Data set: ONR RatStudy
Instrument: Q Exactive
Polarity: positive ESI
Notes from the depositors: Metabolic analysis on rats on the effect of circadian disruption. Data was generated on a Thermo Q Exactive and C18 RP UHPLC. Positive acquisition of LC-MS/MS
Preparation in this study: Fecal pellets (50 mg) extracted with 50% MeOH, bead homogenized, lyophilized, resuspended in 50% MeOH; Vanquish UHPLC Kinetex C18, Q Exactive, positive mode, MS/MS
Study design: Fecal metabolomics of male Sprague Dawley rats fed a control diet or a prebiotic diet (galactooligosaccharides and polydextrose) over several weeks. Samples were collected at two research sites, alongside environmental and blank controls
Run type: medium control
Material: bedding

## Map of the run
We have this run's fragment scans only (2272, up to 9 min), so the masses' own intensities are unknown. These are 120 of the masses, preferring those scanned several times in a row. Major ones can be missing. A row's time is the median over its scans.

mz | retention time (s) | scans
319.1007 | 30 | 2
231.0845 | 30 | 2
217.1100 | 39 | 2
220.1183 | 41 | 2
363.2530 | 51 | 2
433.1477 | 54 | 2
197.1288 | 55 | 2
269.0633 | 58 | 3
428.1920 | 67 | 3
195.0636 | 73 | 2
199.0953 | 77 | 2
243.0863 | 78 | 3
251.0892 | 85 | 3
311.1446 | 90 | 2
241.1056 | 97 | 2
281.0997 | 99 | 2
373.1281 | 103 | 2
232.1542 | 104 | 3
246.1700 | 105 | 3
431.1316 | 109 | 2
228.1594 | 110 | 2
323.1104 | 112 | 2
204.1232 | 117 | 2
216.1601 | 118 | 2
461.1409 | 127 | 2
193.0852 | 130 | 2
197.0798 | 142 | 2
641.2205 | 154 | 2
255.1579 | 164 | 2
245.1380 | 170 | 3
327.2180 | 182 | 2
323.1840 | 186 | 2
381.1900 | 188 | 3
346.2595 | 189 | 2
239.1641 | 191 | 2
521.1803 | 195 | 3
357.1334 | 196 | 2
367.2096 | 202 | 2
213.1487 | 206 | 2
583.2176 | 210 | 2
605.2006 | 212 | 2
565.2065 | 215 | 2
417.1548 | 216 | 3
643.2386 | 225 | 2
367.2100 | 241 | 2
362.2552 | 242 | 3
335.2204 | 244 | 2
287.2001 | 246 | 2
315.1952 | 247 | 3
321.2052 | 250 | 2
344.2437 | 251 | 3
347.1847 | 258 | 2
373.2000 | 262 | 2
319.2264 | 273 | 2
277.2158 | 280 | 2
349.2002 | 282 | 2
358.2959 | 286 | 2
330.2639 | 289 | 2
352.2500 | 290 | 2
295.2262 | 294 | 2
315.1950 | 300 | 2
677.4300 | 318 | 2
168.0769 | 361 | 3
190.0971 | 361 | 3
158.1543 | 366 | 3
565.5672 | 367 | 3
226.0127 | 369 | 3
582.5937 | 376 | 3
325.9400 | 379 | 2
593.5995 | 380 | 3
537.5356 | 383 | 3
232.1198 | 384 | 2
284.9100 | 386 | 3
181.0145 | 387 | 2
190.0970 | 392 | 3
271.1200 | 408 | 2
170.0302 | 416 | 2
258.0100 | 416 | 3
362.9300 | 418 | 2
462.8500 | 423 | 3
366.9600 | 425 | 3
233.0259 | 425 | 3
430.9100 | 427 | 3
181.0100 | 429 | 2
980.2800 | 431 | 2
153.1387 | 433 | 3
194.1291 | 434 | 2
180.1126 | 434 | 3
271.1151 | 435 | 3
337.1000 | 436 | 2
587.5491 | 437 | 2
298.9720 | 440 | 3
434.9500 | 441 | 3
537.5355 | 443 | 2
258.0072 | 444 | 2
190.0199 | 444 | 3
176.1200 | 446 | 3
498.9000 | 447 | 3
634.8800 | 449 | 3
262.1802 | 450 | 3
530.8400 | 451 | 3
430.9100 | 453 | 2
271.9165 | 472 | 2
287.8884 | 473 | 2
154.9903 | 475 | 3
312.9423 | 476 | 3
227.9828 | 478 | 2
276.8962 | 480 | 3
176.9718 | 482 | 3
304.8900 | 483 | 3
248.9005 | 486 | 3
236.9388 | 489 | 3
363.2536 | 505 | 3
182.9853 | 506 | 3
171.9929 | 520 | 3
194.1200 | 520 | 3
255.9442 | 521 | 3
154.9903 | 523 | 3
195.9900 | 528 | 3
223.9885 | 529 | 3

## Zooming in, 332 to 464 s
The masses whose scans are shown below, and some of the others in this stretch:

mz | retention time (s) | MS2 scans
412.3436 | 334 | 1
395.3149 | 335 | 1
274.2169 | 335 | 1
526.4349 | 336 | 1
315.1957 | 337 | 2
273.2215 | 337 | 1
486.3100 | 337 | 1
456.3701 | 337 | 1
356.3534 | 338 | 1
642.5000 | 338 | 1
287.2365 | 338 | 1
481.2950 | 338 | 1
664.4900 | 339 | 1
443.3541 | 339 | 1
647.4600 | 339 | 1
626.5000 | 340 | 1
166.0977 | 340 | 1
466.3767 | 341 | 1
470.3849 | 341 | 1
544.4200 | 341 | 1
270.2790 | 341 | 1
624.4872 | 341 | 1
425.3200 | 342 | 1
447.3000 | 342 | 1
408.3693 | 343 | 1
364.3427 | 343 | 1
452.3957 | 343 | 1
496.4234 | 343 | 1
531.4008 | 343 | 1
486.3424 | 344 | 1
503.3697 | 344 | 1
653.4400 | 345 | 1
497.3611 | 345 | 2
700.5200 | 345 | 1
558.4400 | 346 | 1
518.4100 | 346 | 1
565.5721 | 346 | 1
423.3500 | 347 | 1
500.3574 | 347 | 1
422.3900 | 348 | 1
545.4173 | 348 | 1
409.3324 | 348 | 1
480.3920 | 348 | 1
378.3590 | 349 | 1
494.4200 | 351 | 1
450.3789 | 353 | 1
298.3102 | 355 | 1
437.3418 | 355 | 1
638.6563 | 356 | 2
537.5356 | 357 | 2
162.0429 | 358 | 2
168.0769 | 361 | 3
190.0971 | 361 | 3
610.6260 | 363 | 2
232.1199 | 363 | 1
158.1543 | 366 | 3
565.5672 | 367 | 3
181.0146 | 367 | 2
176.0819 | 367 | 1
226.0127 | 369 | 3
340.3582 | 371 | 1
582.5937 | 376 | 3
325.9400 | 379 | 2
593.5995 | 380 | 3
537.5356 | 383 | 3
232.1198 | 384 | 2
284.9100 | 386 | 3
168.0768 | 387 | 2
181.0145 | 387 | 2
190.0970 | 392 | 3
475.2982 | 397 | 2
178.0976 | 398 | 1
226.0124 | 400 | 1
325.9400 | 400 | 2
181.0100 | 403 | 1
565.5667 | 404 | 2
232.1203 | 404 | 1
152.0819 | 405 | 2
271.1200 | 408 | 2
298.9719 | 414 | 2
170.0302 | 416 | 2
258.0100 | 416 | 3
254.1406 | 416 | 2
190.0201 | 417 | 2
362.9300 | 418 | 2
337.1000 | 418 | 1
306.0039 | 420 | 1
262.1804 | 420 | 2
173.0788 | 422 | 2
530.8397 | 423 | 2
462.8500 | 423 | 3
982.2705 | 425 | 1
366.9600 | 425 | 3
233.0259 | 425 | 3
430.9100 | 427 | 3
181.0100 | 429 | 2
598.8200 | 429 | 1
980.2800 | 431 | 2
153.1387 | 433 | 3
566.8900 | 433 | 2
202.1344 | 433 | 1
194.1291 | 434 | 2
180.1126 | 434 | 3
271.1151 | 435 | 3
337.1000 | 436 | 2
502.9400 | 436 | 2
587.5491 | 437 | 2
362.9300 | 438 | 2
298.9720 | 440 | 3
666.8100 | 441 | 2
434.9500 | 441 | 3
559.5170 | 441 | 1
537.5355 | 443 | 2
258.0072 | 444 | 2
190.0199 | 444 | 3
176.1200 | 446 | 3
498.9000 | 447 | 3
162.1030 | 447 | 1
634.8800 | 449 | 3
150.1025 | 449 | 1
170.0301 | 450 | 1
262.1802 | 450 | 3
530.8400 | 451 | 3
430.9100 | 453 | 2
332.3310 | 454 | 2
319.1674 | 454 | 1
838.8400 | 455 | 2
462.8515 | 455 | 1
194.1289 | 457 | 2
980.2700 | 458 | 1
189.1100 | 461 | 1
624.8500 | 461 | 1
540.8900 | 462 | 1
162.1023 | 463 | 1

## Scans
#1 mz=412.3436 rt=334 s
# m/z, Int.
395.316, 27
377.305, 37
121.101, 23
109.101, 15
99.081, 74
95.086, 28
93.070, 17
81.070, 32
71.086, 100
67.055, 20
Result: Precursor loses NH3 to 395.316, H2O + NH3 to 377.305. A weak lead: FA 24:3;O2, C24H42O4, [M+NH4]+.

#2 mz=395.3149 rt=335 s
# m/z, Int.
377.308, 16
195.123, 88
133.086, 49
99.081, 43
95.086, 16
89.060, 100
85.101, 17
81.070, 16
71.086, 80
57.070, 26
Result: Comes out with scan 1, and the two masses fit one molecule, C24H42O4, as [M+NH4]+ there and [M+H]+ here. So this ion is probably C24H43O4+.

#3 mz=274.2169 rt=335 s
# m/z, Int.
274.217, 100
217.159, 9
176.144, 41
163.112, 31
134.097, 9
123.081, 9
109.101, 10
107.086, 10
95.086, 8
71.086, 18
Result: Ion formula probably C18H28NO+.

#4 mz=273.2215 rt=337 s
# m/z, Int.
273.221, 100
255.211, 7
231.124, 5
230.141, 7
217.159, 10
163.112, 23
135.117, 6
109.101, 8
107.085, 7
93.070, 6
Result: Composition C19H29O+; not identified further.

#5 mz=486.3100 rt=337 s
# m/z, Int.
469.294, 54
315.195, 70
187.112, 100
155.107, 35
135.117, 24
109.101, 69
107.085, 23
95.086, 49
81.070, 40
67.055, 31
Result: Fragments with one fitting formula: 135.117 C10H15+, 109.101 C8H13+, 95.086 C7H11+, 81.070 C6H9+, 67.055 C5H7+.

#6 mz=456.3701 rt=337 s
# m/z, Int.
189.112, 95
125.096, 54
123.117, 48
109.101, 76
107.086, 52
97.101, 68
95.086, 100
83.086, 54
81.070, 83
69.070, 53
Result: Fragments with one fitting formula: 109.101 C8H13+, 97.101 C7H13+, 95.086 C7H11+, 83.086 C6H11+, 81.070 C6H9+.

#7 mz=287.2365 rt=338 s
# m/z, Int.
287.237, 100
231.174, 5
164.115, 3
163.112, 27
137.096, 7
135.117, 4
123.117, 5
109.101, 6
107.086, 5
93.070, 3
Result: Ion C20H31O+, likely [M+H]+ of C20H30O; structure open.

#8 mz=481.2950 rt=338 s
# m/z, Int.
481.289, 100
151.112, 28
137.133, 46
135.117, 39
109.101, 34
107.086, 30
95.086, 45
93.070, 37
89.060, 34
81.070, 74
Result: Fragments with one fitting formula: 137.133 C10H17+, 135.117 C10H15+, 95.086 C7H11+, 93.070 C7H9+, 81.070 C6H9+.

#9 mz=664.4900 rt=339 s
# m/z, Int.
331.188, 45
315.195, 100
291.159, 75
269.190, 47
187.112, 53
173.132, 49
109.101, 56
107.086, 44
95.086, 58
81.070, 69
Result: Fragments with one fitting formula: 173.132 C13H17+, 109.101 C8H13+, 107.086 C8H11+, 95.086 C7H11+, 81.070 C6H9+. Tentative formulas, best first: C37H66N3O7+ 0.11.

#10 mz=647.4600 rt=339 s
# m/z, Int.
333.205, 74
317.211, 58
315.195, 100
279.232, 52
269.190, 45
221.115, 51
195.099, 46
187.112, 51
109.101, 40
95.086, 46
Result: Fragments with one fitting formula: 109.101 C8H13+, 95.086 C7H11+.

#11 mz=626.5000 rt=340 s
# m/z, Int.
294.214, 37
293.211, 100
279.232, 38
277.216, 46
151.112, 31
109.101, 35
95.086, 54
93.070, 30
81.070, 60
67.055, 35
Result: Ion C36H68NO7+, likely [M+NH4]+ of C36H64O7; structure open. Likely class: Fatty Acyls.

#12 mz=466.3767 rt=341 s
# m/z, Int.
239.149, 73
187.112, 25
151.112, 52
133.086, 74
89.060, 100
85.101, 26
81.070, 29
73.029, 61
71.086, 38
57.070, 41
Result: Ion formula probably C24H52NO7+. This scan alone may not settle the call.

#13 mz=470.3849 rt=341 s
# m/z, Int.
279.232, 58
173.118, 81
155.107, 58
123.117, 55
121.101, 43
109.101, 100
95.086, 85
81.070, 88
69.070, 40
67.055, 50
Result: Fragments with one fitting formula: 123.117 C9H15+, 109.101 C8H13+, 95.086 C7H11+, 81.070 C6H9+, 67.055 C5H7+. Tentative formulas, best first: C27H52NO5+ 0.79. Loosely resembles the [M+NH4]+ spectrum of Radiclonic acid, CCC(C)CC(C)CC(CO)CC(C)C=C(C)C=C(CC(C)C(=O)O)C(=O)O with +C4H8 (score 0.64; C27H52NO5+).

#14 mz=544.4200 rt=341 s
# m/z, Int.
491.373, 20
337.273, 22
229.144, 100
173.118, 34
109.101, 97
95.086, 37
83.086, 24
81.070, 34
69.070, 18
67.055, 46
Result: Ion formula probably C30H58NO7+.

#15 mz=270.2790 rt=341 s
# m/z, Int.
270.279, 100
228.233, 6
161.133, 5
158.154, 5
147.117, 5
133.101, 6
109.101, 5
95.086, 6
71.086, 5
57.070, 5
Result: Precursor loses C3H6 to 228.233. Ion formula probably C17H36NO+.

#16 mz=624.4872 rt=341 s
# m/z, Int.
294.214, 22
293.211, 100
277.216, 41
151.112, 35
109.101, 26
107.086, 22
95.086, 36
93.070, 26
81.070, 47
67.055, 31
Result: Fragments with one fitting formula: 109.101 C8H13+, 95.086 C7H11+, 93.070 C7H9+, 81.070 C6H9+, 67.055 C5H7+.

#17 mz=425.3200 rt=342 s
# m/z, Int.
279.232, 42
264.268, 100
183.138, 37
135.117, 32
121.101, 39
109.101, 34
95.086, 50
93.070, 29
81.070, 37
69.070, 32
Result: Fragments with one fitting formula: 121.101 C9H13+, 109.101 C8H13+, 95.086 C7H11+, 81.070 C6H9+, 69.070 C5H9+. Tentative formulas, best first: C24H45N2O2S+ 0.09.

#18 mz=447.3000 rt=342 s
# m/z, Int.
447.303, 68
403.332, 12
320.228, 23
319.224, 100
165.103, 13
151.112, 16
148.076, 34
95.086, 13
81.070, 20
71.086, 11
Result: Fragments with one fitting formula: 95.086 C7H11+, 81.070 C6H9+, 71.086 C5H11+.

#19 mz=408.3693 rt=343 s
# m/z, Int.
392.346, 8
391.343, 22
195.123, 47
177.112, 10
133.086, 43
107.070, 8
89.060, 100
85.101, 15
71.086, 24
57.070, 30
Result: Precursor loses NH3 to 391.343. Tentatively 2-[2-[2-(2-tetradecoxyethoxy)ethoxy]ethoxy]ethanol, CCCCCCCCCCCCCCOCCOCCOCCOCCO or a related isomer (C22H46O5, [M+NH4]+). Likely class: Organooxygen compounds.

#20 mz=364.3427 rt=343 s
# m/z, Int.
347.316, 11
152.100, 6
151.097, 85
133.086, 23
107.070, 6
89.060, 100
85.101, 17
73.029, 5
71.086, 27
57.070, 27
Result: Precursor loses NH3 to 347.316. Tentatively 2-[2-(2-tetradecoxyethoxy)ethoxy]ethanol, CCCCCCCCCCCCCCOCCOCCOCCO or a related isomer (C20H42O4, [M+NH4]+). Likely class: Organooxygen compounds.

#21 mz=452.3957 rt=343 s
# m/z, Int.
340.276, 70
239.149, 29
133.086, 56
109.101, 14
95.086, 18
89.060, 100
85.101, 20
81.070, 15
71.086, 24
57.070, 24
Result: Ion formula probably C24H54NO6+.
Structure candidates for C24H50O6 [M+NH4]+, most likely first:
- 0.43 CCCCCCCCCCCCCCOCCOCCOCCOCCOCCO
- 0.57 none of these

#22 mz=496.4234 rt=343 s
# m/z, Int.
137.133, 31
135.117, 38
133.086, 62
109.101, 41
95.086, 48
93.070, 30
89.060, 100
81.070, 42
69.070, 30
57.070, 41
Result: Ion C26H58NO7+, likely [M+NH4]+ of C26H54O7; structure open. This scan alone may not settle the call.
Structure candidates for C26H54O7 [M+NH4]+, most likely first:
- 0.28 3,6,9,12,15,18-Hexaoxadotriacontan-1-ol, CCCCCCCCCCCCCCOCCOCCOCCOCCOCCOCCO
- 0.05 CCCCCCCCCCCCC(C)OCCOCCOCCOCCOCCOCCO (in silico)
- 0.67 none of these

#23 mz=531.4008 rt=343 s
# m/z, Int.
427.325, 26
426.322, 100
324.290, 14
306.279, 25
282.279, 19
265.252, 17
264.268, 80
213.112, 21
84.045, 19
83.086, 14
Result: Fragments with one fitting formula: 84.045 C4H6NO+, 83.086 C6H11+. Tentative formulas, best first: C28H55N2O7+ 0.40.

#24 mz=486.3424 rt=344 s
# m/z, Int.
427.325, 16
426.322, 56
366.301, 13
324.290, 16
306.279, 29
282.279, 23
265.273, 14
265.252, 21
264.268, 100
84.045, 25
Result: Precursor loses C2H4O2 to 426.322, C6H10O5 to 324.290, C6H12O6 to 306.279. Tentatively [(2S,3S,4R)-2-acetamido-3,4-diacetyloxyoctadecyl] acetate, CCCCCCCCCCCCCCC(OC(C)=O)C(OC(C)=O)C(COC(C)=O)NC(C)=O or a related isomer (C26H47NO7, [M+H]+).
Structure candidates for C26H47NO7 [M+H]+, most likely first:
- 0.32 [(2S,3S,4R)-2-acetamido-3,4-diacetyloxyoctadecyl] acetate, CCCCCCCCCCCCCCC(OC(C)=O)C(OC(C)=O)C(COC(C)=O)NC(C)=O
- 0.06 CC(=O)NC(COC(C)=O)C(OC(C)=O)C(CCCCCCCCCCCC(C)C)OC(C)=O (in silico)
- 0.62 none of these

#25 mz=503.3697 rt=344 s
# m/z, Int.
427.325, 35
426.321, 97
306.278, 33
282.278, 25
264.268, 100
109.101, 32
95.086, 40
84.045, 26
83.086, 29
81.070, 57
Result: Comes out with scan 24, and the two masses fit one molecule, C26H47NO7, as [M+H]+ there and [M+NH4]+ here. That would make the ion C26H51N2O7+.

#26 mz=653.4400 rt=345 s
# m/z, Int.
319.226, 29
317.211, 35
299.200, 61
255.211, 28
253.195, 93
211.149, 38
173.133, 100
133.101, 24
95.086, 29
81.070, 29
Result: Comes out with scan 11, and the two masses fit one molecule, C36H64O7, as [M+NH4]+ there and [M+2Na-H]+ here. Going by this scan only: Ion formula probably C40H61O7+. This ion alone may not settle the call.

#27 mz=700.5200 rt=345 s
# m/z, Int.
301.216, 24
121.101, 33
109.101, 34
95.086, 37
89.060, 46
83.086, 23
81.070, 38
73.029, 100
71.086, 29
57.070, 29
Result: Ion C35H74NO12+, likely [M+NH4]+ of C35H70O12; structure open. This scan alone may not settle the call.
Structure candidates for C35H70O12 [M+NH4]+, most likely first:
- 0.09 CCCCCCCCCCCCOCCOCCOCCOCCOCCOCCOCCOCCOCCOCCC(=O)OCC
- 0.06 CCCCCCCCCCCCCOCCOCCOCCOCCOCCOCCOCCOCCOCCOCCC(=O)OC
- 0.85 none of these

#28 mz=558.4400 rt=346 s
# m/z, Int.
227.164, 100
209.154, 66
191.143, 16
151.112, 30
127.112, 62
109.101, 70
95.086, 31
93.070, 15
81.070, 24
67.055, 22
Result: Fragments with one fitting formula: 109.101 C8H13+, 95.086 C7H11+, 93.070 C7H9+, 81.070 C6H9+, 67.055 C5H7+.

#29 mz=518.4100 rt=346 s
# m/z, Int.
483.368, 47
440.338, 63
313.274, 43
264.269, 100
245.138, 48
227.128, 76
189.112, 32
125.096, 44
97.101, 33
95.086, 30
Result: Fragments with one fitting formula: 97.101 C7H13+, 95.086 C7H11+.

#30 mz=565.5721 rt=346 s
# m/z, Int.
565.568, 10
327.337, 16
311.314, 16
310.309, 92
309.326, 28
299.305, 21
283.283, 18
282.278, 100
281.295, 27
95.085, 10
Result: Fragments with one fitting formula: 95.085 C7H11+.

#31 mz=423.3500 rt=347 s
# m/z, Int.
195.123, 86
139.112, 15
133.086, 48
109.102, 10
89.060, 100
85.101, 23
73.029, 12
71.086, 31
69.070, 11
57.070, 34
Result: Fragments with one fitting formula: 89.060 C4H9O2+, 85.101 C6H13+, 73.029 C3H5O2+, 71.086 C5H11+, 57.070 C4H9+.

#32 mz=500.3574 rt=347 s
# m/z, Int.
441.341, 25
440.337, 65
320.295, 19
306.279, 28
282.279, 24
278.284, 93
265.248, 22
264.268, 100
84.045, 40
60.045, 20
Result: Precursor loses C2H4O2 to 440.337, C6H12O6 to 320.295. Ion formula probably C27H50NO7+.

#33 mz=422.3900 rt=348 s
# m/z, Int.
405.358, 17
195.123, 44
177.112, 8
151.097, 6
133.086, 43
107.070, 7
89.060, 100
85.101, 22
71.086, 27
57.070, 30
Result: Fragments with one fitting formula: 107.070 C4H11O3+, 89.060 C4H9O2+, 85.101 C6H13+, 71.086 C5H11+, 57.070 C4H9+.

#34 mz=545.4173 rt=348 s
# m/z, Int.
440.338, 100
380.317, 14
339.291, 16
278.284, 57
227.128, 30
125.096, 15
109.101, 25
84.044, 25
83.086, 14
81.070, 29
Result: Fragments with one fitting formula: 109.101 C8H13+, 84.044 C4H6NO+, 83.086 C6H11+, 81.070 C6H9+. Tentative formulas, best first: C29H57N2O7+ 0.14.

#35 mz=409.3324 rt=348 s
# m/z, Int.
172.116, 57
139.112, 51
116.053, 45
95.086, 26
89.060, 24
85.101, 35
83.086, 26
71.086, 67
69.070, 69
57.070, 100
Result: Fragments with one fitting formula: 95.086 C7H11+, 85.101 C6H13+, 71.086 C5H11+, 69.070 C5H9+, 57.070 C4H9+. Tentative formulas, best first: C25H45O4+ 0.27.

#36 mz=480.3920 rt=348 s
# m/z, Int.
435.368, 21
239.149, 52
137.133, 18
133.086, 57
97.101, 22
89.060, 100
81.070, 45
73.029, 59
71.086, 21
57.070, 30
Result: Ion C25H54NO7+, likely [M+NH4]+ of C25H50O7; structure open. This scan alone may not settle the call.
Structure candidates for C25H50O7 [M+NH4]+, most likely first:
- 0.09 CCCCCCCCCCCCCCOCCOCCOCCOCCOCCOC=O (in silico)
- 0.04 CCCCCCCCCCCCCOCCOCCOCCOCCOCCOC(C)=O
- 0.87 none of these

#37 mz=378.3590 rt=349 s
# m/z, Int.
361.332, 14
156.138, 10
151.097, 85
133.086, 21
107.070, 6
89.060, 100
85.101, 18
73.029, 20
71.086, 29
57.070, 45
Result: Precursor loses NH3 to 361.332. [M+NH4]+ of C21H44O4; probably 2-[2-(2-pentadecoxyethoxy)ethoxy]ethanol, CCCCCCCCCCCCCCCOCCOCCOCCO or a near isomer. Likely class: Organooxygen compounds.

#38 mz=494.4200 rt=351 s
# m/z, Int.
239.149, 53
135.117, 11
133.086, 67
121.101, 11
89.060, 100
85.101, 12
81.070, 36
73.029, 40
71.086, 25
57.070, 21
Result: Ion formula probably C30H56NO4+.

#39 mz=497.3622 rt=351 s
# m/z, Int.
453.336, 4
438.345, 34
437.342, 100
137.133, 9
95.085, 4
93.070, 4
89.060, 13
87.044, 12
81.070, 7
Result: Precursor loses C2H4O2 to 437.342. Ion formula probably C30H50NaO4+.

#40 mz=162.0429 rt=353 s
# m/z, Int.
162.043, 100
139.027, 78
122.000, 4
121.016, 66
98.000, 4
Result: Reads as calcium adduct ion (CaC2H10N4O2+).

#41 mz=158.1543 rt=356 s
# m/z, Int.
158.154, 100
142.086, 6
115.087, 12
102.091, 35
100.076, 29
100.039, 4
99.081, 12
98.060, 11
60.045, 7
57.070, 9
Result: Precursor loses C4H8 to 102.091, C3H9N to 99.081. Ion C9H20NO+, likely [M+H]+ of C9H19NO; structure open.
Structure candidates for C9H19NO [M+H]+, most likely first:
- 0.08 N,N-dibutylformamide, CCCCN(C=O)CCCC
- 0.05 N-heptylacetamide, CCCCCCCNC(C)=O
- 0.05 3-methyl-N-propylpentanamide, CCCNC(=O)CC(C)CC
- 0.82 none of these

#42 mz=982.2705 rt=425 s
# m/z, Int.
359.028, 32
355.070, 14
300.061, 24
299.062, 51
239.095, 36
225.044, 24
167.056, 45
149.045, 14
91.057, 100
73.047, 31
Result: Reads as siloxane background ion.

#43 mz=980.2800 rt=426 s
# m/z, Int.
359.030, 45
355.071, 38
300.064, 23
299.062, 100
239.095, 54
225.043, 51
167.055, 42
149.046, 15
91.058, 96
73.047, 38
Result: Reads as siloxane background ion.

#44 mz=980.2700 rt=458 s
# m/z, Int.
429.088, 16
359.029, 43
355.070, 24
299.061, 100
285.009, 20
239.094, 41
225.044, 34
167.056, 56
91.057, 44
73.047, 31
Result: Reads as siloxane background ion.

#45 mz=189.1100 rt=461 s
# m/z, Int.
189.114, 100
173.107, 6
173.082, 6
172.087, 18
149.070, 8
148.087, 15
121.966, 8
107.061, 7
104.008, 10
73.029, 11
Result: Fragments with one fitting formula: 107.061 C6H7N2+.

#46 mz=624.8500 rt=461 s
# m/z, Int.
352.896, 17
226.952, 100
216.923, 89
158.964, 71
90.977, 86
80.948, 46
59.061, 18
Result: Reads as inorganic or metal-containing ion.

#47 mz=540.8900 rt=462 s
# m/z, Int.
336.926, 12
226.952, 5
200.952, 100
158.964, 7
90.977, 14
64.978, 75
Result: Reads as inorganic or metal-containing ion.

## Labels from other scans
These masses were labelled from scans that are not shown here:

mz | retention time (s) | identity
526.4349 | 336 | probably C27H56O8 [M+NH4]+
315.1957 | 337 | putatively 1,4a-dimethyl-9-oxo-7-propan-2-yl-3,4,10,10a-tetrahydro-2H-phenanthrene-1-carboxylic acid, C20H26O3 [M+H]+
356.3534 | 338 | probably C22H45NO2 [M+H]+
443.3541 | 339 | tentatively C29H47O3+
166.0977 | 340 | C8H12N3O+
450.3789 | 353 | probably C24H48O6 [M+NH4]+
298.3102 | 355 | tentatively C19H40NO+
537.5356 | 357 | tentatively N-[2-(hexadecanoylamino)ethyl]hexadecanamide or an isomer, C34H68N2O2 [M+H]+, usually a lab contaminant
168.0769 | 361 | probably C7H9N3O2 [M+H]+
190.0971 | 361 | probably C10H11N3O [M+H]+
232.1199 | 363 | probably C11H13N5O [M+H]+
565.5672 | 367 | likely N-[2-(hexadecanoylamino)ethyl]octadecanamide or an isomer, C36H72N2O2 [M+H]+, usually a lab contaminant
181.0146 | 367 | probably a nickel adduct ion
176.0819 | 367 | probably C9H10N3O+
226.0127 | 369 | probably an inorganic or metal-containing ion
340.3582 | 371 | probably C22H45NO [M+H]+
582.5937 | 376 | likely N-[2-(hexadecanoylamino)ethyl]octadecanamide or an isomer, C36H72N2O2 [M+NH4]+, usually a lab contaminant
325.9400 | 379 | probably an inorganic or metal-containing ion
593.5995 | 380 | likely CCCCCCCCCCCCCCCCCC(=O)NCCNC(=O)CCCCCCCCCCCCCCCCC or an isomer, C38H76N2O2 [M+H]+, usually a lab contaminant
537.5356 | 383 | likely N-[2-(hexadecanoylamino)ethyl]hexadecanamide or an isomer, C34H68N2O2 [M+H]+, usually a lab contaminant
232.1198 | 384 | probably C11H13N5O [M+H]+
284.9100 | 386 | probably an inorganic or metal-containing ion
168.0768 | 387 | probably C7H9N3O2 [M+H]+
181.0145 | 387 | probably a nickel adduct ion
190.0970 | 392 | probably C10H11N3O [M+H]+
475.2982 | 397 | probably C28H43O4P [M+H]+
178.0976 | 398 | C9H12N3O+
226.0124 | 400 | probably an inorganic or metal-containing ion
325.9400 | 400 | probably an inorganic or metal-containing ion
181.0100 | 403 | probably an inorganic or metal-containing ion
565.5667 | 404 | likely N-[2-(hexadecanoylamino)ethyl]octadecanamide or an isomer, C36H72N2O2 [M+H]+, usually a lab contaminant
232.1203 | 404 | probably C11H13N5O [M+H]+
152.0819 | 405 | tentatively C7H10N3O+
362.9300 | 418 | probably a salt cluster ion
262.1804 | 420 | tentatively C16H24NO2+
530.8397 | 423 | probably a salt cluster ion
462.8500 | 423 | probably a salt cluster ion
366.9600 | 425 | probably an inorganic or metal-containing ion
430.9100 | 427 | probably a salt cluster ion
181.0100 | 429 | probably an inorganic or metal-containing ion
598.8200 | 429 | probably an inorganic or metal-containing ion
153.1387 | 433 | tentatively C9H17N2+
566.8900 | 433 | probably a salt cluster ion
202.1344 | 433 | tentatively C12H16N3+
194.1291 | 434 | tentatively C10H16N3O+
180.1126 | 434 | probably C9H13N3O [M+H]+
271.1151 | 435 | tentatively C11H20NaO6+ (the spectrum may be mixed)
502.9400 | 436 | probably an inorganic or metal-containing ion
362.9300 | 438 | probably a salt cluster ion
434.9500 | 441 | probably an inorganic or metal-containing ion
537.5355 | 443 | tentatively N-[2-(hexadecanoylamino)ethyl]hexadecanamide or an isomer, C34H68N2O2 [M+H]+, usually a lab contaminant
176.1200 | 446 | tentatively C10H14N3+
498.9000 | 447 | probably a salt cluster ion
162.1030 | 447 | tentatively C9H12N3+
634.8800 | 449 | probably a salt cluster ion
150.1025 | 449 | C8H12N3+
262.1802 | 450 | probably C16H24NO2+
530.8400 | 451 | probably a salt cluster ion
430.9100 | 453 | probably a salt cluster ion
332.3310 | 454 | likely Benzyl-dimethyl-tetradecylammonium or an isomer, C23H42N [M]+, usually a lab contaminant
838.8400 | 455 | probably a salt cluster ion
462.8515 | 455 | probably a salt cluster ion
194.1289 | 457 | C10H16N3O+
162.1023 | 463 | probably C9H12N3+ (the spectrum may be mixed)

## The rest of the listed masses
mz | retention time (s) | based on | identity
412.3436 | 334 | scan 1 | tentatively FA 24:3;O2, C24H42O4 [M+NH4]+
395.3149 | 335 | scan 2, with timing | probably [M+H]+ of the molecule that gives 412.3436 (tentatively FA 24:3;O2)
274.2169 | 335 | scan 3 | tentatively C18H28NO+
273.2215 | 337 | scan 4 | C19H29O+
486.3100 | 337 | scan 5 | not assigned
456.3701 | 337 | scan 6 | not assigned
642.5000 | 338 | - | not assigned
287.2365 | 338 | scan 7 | probably C20H30O [M+H]+
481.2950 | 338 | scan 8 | not assigned
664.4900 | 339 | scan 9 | not assigned
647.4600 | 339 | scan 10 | not assigned
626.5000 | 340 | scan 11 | probably C36H64O7 [M+NH4]+
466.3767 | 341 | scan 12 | tentatively C24H52NO7+
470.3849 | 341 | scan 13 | not assigned
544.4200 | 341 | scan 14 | tentatively C30H58NO7+
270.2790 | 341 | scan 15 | tentatively C17H36NO+
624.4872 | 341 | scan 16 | not assigned
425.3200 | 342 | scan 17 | not assigned
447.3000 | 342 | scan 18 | not assigned
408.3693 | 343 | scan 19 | tentatively 2-[2-[2-(2-tetradecoxyethoxy)ethoxy]ethoxy]ethanol or an isomer, C22H46O5 [M+NH4]+, usually a lab contaminant
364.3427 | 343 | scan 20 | tentatively 2-[2-(2-tetradecoxyethoxy)ethoxy]ethanol or an isomer, C20H42O4 [M+NH4]+, usually a lab contaminant
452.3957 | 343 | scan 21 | tentatively C24H54NO6+, in a PEG-type series, so probably a contaminant
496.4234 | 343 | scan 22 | probably C26H54O7 [M+NH4]+, in a PEG-type series, so probably a contaminant
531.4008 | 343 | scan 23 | not assigned
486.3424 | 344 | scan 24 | tentatively [(2S,3S,4R)-2-acetamido-3,4-diacetyloxyoctadecyl] acetate or an isomer, C26H47NO7 [M+H]+
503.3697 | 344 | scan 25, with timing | probably [M+NH4]+ of the molecule that gives 486.3424 (C26H47NO7)
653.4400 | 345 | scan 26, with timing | tentatively C40H61O7+, though it may just be [M+2Na-H]+ of the molecule that gives 626.5000 (C36H64O7)
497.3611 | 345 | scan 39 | tentatively C30H50NaO4+
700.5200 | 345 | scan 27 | probably C35H70O12 [M+NH4]+
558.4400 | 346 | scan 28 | not assigned
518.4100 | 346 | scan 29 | not assigned
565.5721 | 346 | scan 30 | not assigned
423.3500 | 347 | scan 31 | not assigned
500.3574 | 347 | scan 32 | tentatively C27H50NO7+
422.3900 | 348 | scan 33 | not assigned
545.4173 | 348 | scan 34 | not assigned
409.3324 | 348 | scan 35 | not assigned
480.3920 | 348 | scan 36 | probably C25H50O7 [M+NH4]+
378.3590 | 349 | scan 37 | likely 2-[2-(2-pentadecoxyethoxy)ethoxy]ethanol or an isomer, C21H44O4 [M+NH4]+, usually a lab contaminant
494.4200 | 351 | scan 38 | tentatively C30H56NO4+
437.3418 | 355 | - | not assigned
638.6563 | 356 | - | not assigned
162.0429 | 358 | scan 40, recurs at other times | probably a calcium adduct ion (perhaps background, or a peak's tail)
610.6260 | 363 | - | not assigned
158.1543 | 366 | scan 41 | probably C9H19NO [M+H]+
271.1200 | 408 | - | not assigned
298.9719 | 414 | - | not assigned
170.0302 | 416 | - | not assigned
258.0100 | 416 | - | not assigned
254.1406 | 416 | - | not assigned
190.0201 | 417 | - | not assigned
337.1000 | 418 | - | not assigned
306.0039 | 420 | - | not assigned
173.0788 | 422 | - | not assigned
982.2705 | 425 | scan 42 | probably a siloxane background ion
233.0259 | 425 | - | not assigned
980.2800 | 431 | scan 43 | probably a siloxane background ion
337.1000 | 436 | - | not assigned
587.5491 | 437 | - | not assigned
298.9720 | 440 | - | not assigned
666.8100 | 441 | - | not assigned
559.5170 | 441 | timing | probably [M+Na]+ of the molecule that gives 537.5355 (tentatively N-[2-(hexadecanoylamino)ethyl]hexadecanamide or an isomer), usually a lab contaminant
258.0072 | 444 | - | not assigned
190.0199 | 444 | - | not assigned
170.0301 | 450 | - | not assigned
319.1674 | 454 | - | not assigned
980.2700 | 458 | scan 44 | probably a siloxane background ion
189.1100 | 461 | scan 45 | not assigned
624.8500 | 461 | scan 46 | probably an inorganic or metal-containing ion
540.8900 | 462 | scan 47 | probably an inorganic or metal-containing ion

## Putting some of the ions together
- At 334 s, 2 masses probably come from one molecule, tentatively FA 24:3;O2 (C24H42O4): 412.3436 [M+NH4]+ and 395.3149 [M+H]+.
- At 344 s, 2 masses probably come from one molecule, tentatively [(2S,3S,4R)-2-acetamido-3,4-diacetyloxyoctadecyl] acetate or an isomer (C26H47NO7): 486.3424 [M+H]+ and 503.3697 [M+NH4]+.
- At 443 s, 2 masses probably come from one molecule, tentatively N-[2-(hexadecanoylamino)ethyl]hexadecanamide or an isomer (C34H68N2O2), usually a lab contaminant: 537.5355 [M+H]+ and 559.5170 [M+Na]+.